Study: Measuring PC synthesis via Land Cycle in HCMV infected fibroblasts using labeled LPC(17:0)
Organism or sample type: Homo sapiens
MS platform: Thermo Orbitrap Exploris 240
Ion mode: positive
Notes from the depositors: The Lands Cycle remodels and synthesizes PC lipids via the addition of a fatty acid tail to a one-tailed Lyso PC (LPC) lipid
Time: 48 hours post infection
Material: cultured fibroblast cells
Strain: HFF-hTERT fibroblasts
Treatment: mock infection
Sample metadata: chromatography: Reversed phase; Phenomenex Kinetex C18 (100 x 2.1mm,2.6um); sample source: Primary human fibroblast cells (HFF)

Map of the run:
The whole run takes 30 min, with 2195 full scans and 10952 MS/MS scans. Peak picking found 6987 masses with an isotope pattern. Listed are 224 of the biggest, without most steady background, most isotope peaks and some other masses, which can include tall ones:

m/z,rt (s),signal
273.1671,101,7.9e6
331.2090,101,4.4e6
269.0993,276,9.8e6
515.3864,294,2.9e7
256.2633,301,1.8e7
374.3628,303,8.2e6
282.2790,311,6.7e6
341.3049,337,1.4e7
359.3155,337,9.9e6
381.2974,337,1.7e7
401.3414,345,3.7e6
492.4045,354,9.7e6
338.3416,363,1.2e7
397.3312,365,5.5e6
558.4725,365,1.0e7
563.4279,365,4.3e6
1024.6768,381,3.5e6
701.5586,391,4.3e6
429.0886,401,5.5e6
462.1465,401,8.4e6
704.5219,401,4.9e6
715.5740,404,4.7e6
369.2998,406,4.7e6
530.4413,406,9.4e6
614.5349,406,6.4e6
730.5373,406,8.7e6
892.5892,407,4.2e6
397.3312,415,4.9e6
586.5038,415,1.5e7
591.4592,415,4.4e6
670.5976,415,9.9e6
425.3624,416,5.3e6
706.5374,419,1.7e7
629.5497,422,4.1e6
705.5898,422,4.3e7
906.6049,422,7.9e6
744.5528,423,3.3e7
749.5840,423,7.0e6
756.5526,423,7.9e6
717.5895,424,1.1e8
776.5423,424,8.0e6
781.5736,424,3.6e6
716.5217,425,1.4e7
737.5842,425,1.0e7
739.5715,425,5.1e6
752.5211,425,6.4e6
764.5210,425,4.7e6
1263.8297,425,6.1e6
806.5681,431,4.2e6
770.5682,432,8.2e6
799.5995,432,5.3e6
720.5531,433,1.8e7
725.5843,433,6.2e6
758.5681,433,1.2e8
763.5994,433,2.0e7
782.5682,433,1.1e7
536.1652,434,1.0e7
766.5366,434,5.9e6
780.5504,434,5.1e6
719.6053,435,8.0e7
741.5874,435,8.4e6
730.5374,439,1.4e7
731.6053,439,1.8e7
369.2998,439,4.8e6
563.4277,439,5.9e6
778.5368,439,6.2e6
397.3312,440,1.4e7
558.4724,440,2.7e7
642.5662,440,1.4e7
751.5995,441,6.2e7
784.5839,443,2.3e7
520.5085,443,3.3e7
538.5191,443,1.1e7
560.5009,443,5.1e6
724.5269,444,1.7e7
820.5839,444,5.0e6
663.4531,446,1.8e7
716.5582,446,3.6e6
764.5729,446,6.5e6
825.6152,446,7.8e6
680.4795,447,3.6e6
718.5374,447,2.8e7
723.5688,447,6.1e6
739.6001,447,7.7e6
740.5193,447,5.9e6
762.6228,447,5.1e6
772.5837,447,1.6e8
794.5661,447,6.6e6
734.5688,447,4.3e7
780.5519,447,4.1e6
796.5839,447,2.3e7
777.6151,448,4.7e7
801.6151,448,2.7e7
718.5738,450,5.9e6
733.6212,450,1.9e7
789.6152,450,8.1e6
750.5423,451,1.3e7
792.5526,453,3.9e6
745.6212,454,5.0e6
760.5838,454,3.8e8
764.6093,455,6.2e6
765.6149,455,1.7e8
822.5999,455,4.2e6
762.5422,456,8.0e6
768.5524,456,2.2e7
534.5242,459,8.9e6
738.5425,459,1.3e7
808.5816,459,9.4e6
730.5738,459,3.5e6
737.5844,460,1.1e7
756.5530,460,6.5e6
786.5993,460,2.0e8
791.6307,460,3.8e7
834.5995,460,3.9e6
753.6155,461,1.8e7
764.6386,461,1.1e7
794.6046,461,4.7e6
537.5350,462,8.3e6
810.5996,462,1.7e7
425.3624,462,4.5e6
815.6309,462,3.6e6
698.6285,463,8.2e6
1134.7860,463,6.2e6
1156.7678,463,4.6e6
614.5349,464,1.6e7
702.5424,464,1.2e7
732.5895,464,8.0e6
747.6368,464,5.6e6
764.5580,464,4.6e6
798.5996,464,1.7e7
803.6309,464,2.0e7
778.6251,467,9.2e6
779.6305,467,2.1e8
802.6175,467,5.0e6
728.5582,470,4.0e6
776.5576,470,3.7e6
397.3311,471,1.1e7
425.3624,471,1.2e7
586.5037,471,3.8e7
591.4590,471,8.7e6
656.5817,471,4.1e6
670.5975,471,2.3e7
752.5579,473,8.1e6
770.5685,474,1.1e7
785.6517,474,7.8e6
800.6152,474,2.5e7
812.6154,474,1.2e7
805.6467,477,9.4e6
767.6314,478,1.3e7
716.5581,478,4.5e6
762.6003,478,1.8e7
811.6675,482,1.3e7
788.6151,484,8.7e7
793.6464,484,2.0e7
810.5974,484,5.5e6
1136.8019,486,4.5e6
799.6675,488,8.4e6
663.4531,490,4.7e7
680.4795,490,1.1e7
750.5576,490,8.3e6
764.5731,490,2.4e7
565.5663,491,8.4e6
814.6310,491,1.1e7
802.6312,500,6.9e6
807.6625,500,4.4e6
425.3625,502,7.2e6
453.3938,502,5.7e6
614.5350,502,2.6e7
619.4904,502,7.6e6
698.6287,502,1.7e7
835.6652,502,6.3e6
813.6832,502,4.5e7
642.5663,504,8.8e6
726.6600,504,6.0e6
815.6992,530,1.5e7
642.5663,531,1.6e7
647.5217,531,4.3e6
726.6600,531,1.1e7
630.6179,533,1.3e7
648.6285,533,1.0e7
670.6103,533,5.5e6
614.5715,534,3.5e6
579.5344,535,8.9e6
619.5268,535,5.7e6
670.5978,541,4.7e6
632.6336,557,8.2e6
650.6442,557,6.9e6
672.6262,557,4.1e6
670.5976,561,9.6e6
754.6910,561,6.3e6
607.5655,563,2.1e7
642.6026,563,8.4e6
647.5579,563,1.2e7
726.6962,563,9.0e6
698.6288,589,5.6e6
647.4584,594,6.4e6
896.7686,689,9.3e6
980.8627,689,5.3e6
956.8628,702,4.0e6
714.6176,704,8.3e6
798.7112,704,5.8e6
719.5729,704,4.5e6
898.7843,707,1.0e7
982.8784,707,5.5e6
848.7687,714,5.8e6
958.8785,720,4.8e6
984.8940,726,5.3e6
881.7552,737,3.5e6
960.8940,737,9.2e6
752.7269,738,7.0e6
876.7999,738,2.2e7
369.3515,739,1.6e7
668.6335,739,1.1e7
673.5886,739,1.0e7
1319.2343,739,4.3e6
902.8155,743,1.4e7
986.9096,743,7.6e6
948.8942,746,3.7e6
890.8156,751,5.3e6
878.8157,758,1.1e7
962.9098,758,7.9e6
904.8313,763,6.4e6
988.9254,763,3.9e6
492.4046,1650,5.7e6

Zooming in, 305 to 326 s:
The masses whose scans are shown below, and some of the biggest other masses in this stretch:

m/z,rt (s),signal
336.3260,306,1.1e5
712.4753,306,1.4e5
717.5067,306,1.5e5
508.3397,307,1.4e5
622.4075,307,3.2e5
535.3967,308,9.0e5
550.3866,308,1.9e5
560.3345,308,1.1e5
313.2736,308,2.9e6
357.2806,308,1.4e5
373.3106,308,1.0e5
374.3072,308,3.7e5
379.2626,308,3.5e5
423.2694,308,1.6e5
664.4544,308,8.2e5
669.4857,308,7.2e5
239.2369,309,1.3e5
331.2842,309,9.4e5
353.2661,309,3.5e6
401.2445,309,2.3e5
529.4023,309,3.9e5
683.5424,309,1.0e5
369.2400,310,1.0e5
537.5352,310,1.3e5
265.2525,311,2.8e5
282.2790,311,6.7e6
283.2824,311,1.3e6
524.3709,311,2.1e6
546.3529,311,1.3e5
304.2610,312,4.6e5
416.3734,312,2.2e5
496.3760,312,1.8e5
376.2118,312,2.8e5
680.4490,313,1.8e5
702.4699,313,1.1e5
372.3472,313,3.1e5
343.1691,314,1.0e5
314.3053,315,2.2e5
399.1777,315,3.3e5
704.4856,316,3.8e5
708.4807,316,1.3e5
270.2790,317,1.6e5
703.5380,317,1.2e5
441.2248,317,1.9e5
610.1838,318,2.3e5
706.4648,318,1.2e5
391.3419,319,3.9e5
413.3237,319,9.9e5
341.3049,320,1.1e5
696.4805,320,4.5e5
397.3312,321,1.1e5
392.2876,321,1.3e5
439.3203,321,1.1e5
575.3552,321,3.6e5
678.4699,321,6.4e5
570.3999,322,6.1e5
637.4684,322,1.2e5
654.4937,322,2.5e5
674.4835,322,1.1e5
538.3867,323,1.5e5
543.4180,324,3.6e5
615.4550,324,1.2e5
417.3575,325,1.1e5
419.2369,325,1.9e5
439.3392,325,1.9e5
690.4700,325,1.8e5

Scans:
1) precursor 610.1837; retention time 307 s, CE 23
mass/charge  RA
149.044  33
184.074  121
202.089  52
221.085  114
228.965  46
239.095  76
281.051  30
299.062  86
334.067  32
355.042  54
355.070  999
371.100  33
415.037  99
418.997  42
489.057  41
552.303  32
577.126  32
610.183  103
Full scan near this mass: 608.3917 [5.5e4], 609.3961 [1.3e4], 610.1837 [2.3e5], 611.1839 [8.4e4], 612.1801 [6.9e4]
Reads as siloxane background ion. (p = 0.95)

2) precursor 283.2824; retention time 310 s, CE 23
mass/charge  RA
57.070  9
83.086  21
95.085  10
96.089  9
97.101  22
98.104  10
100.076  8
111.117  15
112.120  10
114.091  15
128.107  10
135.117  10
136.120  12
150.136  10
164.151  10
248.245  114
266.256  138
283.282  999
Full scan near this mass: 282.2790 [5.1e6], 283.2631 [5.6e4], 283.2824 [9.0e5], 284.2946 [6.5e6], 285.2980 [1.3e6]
The ion is C18H36NO+. The selected precursor is its M+1 isotope peak.

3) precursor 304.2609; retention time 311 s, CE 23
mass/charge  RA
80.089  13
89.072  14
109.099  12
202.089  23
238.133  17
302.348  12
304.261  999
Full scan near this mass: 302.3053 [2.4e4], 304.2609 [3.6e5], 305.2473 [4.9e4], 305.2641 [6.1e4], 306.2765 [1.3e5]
The ion is C18H35NNaO+. This ion alone may not settle the call.

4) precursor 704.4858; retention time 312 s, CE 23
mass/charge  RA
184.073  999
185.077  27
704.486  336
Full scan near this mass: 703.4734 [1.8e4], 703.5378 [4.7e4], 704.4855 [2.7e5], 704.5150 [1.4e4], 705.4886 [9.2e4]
Best ion formula, uncertain: C37H71NO9P+. This ion alone may not settle the call. (p = 0.66).
Peak assignments: 184.073 C5H15NO4P+; 704.486 precursor

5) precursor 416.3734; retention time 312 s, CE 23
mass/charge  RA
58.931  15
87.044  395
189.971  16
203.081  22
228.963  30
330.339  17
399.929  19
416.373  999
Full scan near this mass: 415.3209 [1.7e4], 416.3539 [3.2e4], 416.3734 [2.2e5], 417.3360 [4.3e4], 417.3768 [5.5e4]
Best ion formula, uncertain: C24H50NO4+. (p = 0.66).
Peak assignments: 87.044 C4H7O2+; 416.373 precursor

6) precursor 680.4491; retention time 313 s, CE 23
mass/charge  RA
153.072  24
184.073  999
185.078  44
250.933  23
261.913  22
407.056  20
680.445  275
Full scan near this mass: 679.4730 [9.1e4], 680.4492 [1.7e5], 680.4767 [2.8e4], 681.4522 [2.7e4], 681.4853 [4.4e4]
Likely the lipid PS 28:0 (C34H66NO10P, [M+H]+). (p = 0.82).
Peak assignments: 184.073 C5H15NO4P+; 680.445 precursor

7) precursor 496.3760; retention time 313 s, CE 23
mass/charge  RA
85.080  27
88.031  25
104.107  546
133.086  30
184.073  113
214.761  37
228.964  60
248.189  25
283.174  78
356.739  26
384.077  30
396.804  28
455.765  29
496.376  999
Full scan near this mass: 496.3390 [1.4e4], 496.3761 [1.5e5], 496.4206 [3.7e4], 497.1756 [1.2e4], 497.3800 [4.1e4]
C25H55NO6P+; most likely C25H54NO6P as [M+H]+. No structure assigned. (p = 0.94). Likely class: Glycerophospholipids.
Peak assignments: 104.107 C5H14NO+; 184.073 C5H15NO4P+; 496.376 precursor
Candidates for C25H54NO6P [M+H]+, with the chance of each: 1-O-Hexadecyl-2-O-methyl-rac-glycero-3-phosphocholine, CCCCCCCCCCCCCCCCOCC(COP(=O)([O-])OCC[N+](C)(C)C)OC 10%; 1-O-hexadecyl-2-C-methyl-3-phosphatidylcholine, CCCCCCCCCCCCCCCCOCC(C)(O)COP(=O)([O-])OCC[N+](C)(C)C 6%; something else 84%

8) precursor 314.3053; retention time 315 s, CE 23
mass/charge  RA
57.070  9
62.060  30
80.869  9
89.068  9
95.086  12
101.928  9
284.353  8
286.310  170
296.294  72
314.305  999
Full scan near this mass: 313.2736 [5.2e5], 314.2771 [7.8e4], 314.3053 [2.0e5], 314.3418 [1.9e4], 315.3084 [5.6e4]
C19H40NO2+; most likely C19H39NO2 as [M+H]+. No structure assigned. (p = 0.80).
Peak assignments: 57.070 C4H9+; 62.060 C2H8NO+; 95.086 C7H11+; 286.310 C18H40NO+ loss of CO; 296.294 C19H38NO+ loss of H2O; 314.305 precursor

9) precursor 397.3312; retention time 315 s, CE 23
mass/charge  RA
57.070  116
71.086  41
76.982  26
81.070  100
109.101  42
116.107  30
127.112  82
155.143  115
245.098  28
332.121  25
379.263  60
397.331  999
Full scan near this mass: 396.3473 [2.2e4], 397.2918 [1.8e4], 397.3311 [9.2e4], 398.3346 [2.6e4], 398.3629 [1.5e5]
Best ion formula, uncertain: C24H45O4+.
Peak assignments: 57.070 C4H9+; 71.086 C5H11+; 81.070 C6H9+; 109.101 C8H13+; 127.112 C8H15O+; 155.143 C10H19O+; 397.331 precursor

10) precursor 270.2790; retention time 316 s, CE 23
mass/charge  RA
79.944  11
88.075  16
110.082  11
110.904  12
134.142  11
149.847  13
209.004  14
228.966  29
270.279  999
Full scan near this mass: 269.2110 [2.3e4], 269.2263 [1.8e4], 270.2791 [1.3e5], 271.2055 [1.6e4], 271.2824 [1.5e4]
Best ion formula, uncertain: C17H36NO+. This scan alone may not settle the call.

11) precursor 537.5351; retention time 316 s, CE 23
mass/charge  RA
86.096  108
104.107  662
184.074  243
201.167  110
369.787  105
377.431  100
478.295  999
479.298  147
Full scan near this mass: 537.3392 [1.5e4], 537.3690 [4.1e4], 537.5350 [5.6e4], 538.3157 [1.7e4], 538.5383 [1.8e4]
The ion is C34H69N2O2+. This scan alone may not settle the call. The spectrum may be mixed.

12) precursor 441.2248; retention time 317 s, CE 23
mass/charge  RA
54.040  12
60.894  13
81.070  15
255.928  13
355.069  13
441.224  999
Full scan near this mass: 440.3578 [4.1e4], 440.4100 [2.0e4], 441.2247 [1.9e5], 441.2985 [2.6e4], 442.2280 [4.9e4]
Best ion formula, uncertain: C24H34NaO6+. This ion alone may not settle the call.

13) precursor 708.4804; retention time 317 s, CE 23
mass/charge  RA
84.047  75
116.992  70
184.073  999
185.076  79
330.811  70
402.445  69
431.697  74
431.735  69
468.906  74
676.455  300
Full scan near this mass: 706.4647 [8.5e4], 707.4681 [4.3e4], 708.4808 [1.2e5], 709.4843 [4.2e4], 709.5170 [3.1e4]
Best ion formula, uncertain: C36H71NO10P+. This scan alone may not settle the call. (p = 0.72).
Peak assignments: 184.073 C5H15NO4P+; 676.455 C35H67NO9P+ loss of CH4O

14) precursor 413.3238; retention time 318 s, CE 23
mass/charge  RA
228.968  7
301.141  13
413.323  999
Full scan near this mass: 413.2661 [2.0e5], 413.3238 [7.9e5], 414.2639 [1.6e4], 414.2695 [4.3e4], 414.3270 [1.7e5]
The ion is C22H46NaO5+. This ion alone may not settle the call.

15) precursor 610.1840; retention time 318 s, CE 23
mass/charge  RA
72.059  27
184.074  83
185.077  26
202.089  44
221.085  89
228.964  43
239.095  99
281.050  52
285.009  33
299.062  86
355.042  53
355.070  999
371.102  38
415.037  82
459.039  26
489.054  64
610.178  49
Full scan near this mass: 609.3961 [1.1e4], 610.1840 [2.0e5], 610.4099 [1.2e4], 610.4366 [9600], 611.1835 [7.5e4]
Reads as siloxane background ion. (p = 0.95)

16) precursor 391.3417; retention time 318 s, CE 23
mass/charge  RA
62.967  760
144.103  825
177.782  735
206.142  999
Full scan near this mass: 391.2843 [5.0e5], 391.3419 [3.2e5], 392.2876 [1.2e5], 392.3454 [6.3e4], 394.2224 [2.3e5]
The ion is C22H47O5+. This scan alone may not settle the call. Much of the strong signal is not assigned to this ion. The spectrum may be mixed.

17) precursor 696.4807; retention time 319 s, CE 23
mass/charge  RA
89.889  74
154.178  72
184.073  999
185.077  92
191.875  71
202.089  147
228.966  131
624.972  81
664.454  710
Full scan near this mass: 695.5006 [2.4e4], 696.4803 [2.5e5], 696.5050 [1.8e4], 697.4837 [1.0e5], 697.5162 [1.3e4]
Best ion formula, uncertain: C35H71NO10P+. This ion alone may not settle the call. (p = 0.72).
Peak assignments: 184.073 C5H15NO4P+; 664.454 C34H67NO9P+ loss of CH4O

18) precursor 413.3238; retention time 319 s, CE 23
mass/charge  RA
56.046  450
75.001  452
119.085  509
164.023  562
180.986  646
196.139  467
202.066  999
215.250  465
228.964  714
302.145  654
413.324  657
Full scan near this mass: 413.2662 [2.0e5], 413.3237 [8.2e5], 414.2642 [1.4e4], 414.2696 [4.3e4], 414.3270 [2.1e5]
The ion is C22H46NaO5+. This ion alone may not settle the call. Much of the strong signal is not assigned to this ion.

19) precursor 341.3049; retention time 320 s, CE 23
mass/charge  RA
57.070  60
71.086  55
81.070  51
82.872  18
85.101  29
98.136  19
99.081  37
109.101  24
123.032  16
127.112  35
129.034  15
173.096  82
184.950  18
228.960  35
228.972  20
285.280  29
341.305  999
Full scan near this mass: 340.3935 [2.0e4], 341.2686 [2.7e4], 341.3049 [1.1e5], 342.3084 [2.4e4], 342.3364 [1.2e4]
The ion is C21H41O3+. (p = 0.96).
Peak assignments: 57.070 C4H9+; 71.086 C5H11+; 81.070 C6H9+; 85.101 C6H13+; 99.081 C6H11O+; 109.101 C8H13+; 127.112 C8H15O+; 341.305 precursor

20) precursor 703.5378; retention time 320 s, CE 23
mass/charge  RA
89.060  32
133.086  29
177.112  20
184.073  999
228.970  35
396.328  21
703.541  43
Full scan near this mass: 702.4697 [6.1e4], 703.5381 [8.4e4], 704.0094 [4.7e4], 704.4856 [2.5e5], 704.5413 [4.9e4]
Tentatively the lipid SM 33:2;O3 (C38H75N2O7P, [M+H]+). (p = 0.58) The spectrum may be mixed.
Peak assignments: 184.073 C5H15NO4P+; 703.541 precursor

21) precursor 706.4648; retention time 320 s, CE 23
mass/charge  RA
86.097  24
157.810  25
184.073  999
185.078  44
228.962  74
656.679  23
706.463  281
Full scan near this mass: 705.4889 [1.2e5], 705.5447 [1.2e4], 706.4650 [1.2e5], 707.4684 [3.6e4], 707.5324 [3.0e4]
C36H69NO10P+; most likely C36H68NO10P as [M+H]+. No structure assigned. (p = 0.72). Likely class: Glycerophospholipids.
Peak assignments: 184.073 C5H15NO4P+; 706.463 precursor

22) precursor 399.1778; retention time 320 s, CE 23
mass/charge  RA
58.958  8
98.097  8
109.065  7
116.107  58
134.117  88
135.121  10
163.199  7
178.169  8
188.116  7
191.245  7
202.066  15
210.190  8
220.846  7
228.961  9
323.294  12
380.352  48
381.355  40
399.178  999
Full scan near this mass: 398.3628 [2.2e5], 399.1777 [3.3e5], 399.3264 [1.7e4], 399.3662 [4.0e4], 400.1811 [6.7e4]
No formula scored well. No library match.

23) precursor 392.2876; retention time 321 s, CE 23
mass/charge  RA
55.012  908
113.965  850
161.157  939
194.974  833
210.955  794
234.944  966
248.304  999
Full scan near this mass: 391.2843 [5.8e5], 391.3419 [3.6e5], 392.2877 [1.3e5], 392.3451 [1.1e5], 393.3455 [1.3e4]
Best ion formula, uncertain: C24H39O4+. The selected precursor is its M+1 isotope peak. The spectrum may be mixed.

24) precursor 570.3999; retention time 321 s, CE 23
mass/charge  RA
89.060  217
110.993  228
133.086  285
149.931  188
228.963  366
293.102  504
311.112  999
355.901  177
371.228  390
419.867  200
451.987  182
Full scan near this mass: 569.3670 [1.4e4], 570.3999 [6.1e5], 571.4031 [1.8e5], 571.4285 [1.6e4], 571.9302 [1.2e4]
No formula scored well. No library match.

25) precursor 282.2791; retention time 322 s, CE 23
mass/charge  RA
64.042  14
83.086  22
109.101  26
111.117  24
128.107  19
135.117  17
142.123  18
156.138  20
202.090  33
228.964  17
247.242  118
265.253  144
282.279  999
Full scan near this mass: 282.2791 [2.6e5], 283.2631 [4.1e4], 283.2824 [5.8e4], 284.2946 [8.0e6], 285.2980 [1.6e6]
Tentatively the lipid FA 18:1 amide (C18H35NO, [M+H]+). (p = 0.56).
Peak assignments: 83.086 C6H11+; 109.101 C8H13+; 111.117 C8H15+; 128.107 C7H14NO+; 135.117 C10H15+; 142.123 C8H16NO+; 156.138 C9H18NO+; 247.242 C18H31+ loss of H2O + NH3; 265.253 C18H33O+ loss of NH3; 282.279 precursor

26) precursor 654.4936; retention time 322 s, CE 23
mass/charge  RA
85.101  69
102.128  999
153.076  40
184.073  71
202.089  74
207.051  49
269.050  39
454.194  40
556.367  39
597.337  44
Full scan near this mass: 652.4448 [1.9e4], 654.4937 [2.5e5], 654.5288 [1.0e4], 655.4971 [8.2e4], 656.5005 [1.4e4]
Best ion formula, uncertain: C37H68NO8+. This scan alone may not settle the call. (p = 0.77).
Peak assignments: 85.101 C6H13+; 102.128 C6H16N+; 153.076 C5H13O5+; 207.051 C7H11O7+

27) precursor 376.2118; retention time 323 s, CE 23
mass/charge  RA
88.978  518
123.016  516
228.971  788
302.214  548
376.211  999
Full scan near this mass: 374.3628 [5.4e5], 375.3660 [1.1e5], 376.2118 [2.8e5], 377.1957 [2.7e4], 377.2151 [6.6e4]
Best ion formula, uncertain: C21H30NO5+. This ion alone may not settle the call.

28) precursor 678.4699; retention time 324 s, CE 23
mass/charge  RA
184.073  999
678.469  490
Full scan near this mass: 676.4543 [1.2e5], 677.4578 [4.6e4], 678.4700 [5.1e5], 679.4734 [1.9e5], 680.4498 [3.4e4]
Best ion formula, uncertain: C35H69NO9P+. This scan alone may not settle the call. (p = 0.82).
Peak assignments: 184.073 C5H15NO4P+; 678.469 precursor

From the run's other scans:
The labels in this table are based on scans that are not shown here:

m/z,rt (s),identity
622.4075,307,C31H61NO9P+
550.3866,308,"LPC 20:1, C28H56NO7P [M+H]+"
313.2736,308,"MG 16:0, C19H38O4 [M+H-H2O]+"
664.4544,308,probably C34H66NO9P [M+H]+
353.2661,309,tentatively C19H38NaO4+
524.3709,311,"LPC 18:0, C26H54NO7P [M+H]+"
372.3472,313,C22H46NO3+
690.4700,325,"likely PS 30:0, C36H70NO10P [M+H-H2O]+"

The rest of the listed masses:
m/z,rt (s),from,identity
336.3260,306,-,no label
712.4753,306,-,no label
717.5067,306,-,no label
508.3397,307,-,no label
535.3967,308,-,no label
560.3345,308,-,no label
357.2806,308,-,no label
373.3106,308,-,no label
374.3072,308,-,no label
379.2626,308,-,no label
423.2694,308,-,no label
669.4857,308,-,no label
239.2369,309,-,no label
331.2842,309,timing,probably [M+H]+ of the molecule that gives 353.2661 (tentatively C19H38O4)
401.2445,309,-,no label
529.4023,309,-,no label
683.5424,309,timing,probably [2M+Na]+ of the molecule that gives 313.2736 (MG 16:0)
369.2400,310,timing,probably [M+K]+ of the molecule that gives 313.2736 (MG 16:0)
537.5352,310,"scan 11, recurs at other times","probably C34H69N2O2+ (the spectrum may be mixed) (perhaps background, or a peak's tail)"
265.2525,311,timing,"probably [M+H-NH3]+ of the molecule that gives 282.2790 (tentatively FA 18:1 amide), usually a lab contaminant"
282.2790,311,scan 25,"tentatively FA 18:1 amide, C18H35NO [M+H]+, usually a lab contaminant"
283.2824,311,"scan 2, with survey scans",probably an isotope peak of 282.2790
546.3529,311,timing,probably [M+Na]+ of the molecule that gives 524.3709 (LPC 18:0)
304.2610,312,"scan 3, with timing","probably [M+Na]+ of the molecule that gives 282.2790 (tentatively FA 18:1 amide), usually a lab contaminant"
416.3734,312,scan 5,tentatively C24H50NO4+
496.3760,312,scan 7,probably C25H54NO6P [M+H]+
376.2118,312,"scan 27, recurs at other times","tentatively C21H30NO5+ (perhaps background, or a peak's tail)"
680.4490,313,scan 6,"likely PS 28:0, C34H66NO10P [M+H]+"
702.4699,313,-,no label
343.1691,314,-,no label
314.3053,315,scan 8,probably C19H39NO2 [M+H]+
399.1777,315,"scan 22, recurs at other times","no label (perhaps background, or a peak's tail)"
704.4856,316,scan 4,tentatively C37H71NO9P+
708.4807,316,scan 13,tentatively C36H71NO10P+
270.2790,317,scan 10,tentatively C17H36NO+
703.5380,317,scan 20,"tentatively SM 33:2;O3, C38H75N2O7P [M+H]+ (the spectrum may be mixed)"
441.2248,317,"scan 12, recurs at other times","tentatively C24H34NaO6+ (perhaps background, or a peak's tail)"
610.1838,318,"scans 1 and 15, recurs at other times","probably a siloxane background ion (perhaps background, or a peak's tail)"
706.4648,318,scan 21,probably C36H68NO10P [M+H]+
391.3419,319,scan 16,probably C22H47O5+ (the spectrum may be mixed)
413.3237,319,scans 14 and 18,probably C22H46NaO5+
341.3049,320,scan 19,C21H41O3+
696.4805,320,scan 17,tentatively C35H71NO10P+
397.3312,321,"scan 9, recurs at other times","tentatively C24H45O4+ (perhaps background, or a peak's tail)"
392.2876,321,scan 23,perhaps an isotope peak of C24H39O4+
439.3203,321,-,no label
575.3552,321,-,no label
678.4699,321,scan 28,tentatively C35H69NO9P+
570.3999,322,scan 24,no label
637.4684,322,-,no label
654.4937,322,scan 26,tentatively C37H68NO8+
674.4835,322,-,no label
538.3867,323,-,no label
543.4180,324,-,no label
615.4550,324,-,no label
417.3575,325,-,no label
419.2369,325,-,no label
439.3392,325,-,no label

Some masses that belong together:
- At 308 s, 3 masses probably come from one molecule, MG 16:0 (C19H38O4): 313.2736 [M+H-H2O]+, 369.2400 [M+K]+ and 683.5424 [2M+Na]+.
- At 309 s, 2 masses probably come from one molecule, C19H38O4: 353.2661 [M+Na]+ and 331.2842 [M+H]+.
- At 311 s, 2 masses probably come from one molecule, LPC 18:0 (C26H54NO7P): 524.3709 [M+H]+ and 546.3529 [M+Na]+.
- At 311 s, 3 masses probably come from one molecule, tentatively FA 18:1 amide (C18H35NO), usually a lab contaminant: 282.2790 [M+H]+, 304.2610 [M+Na]+ and 265.2525 [M+H-NH3]+.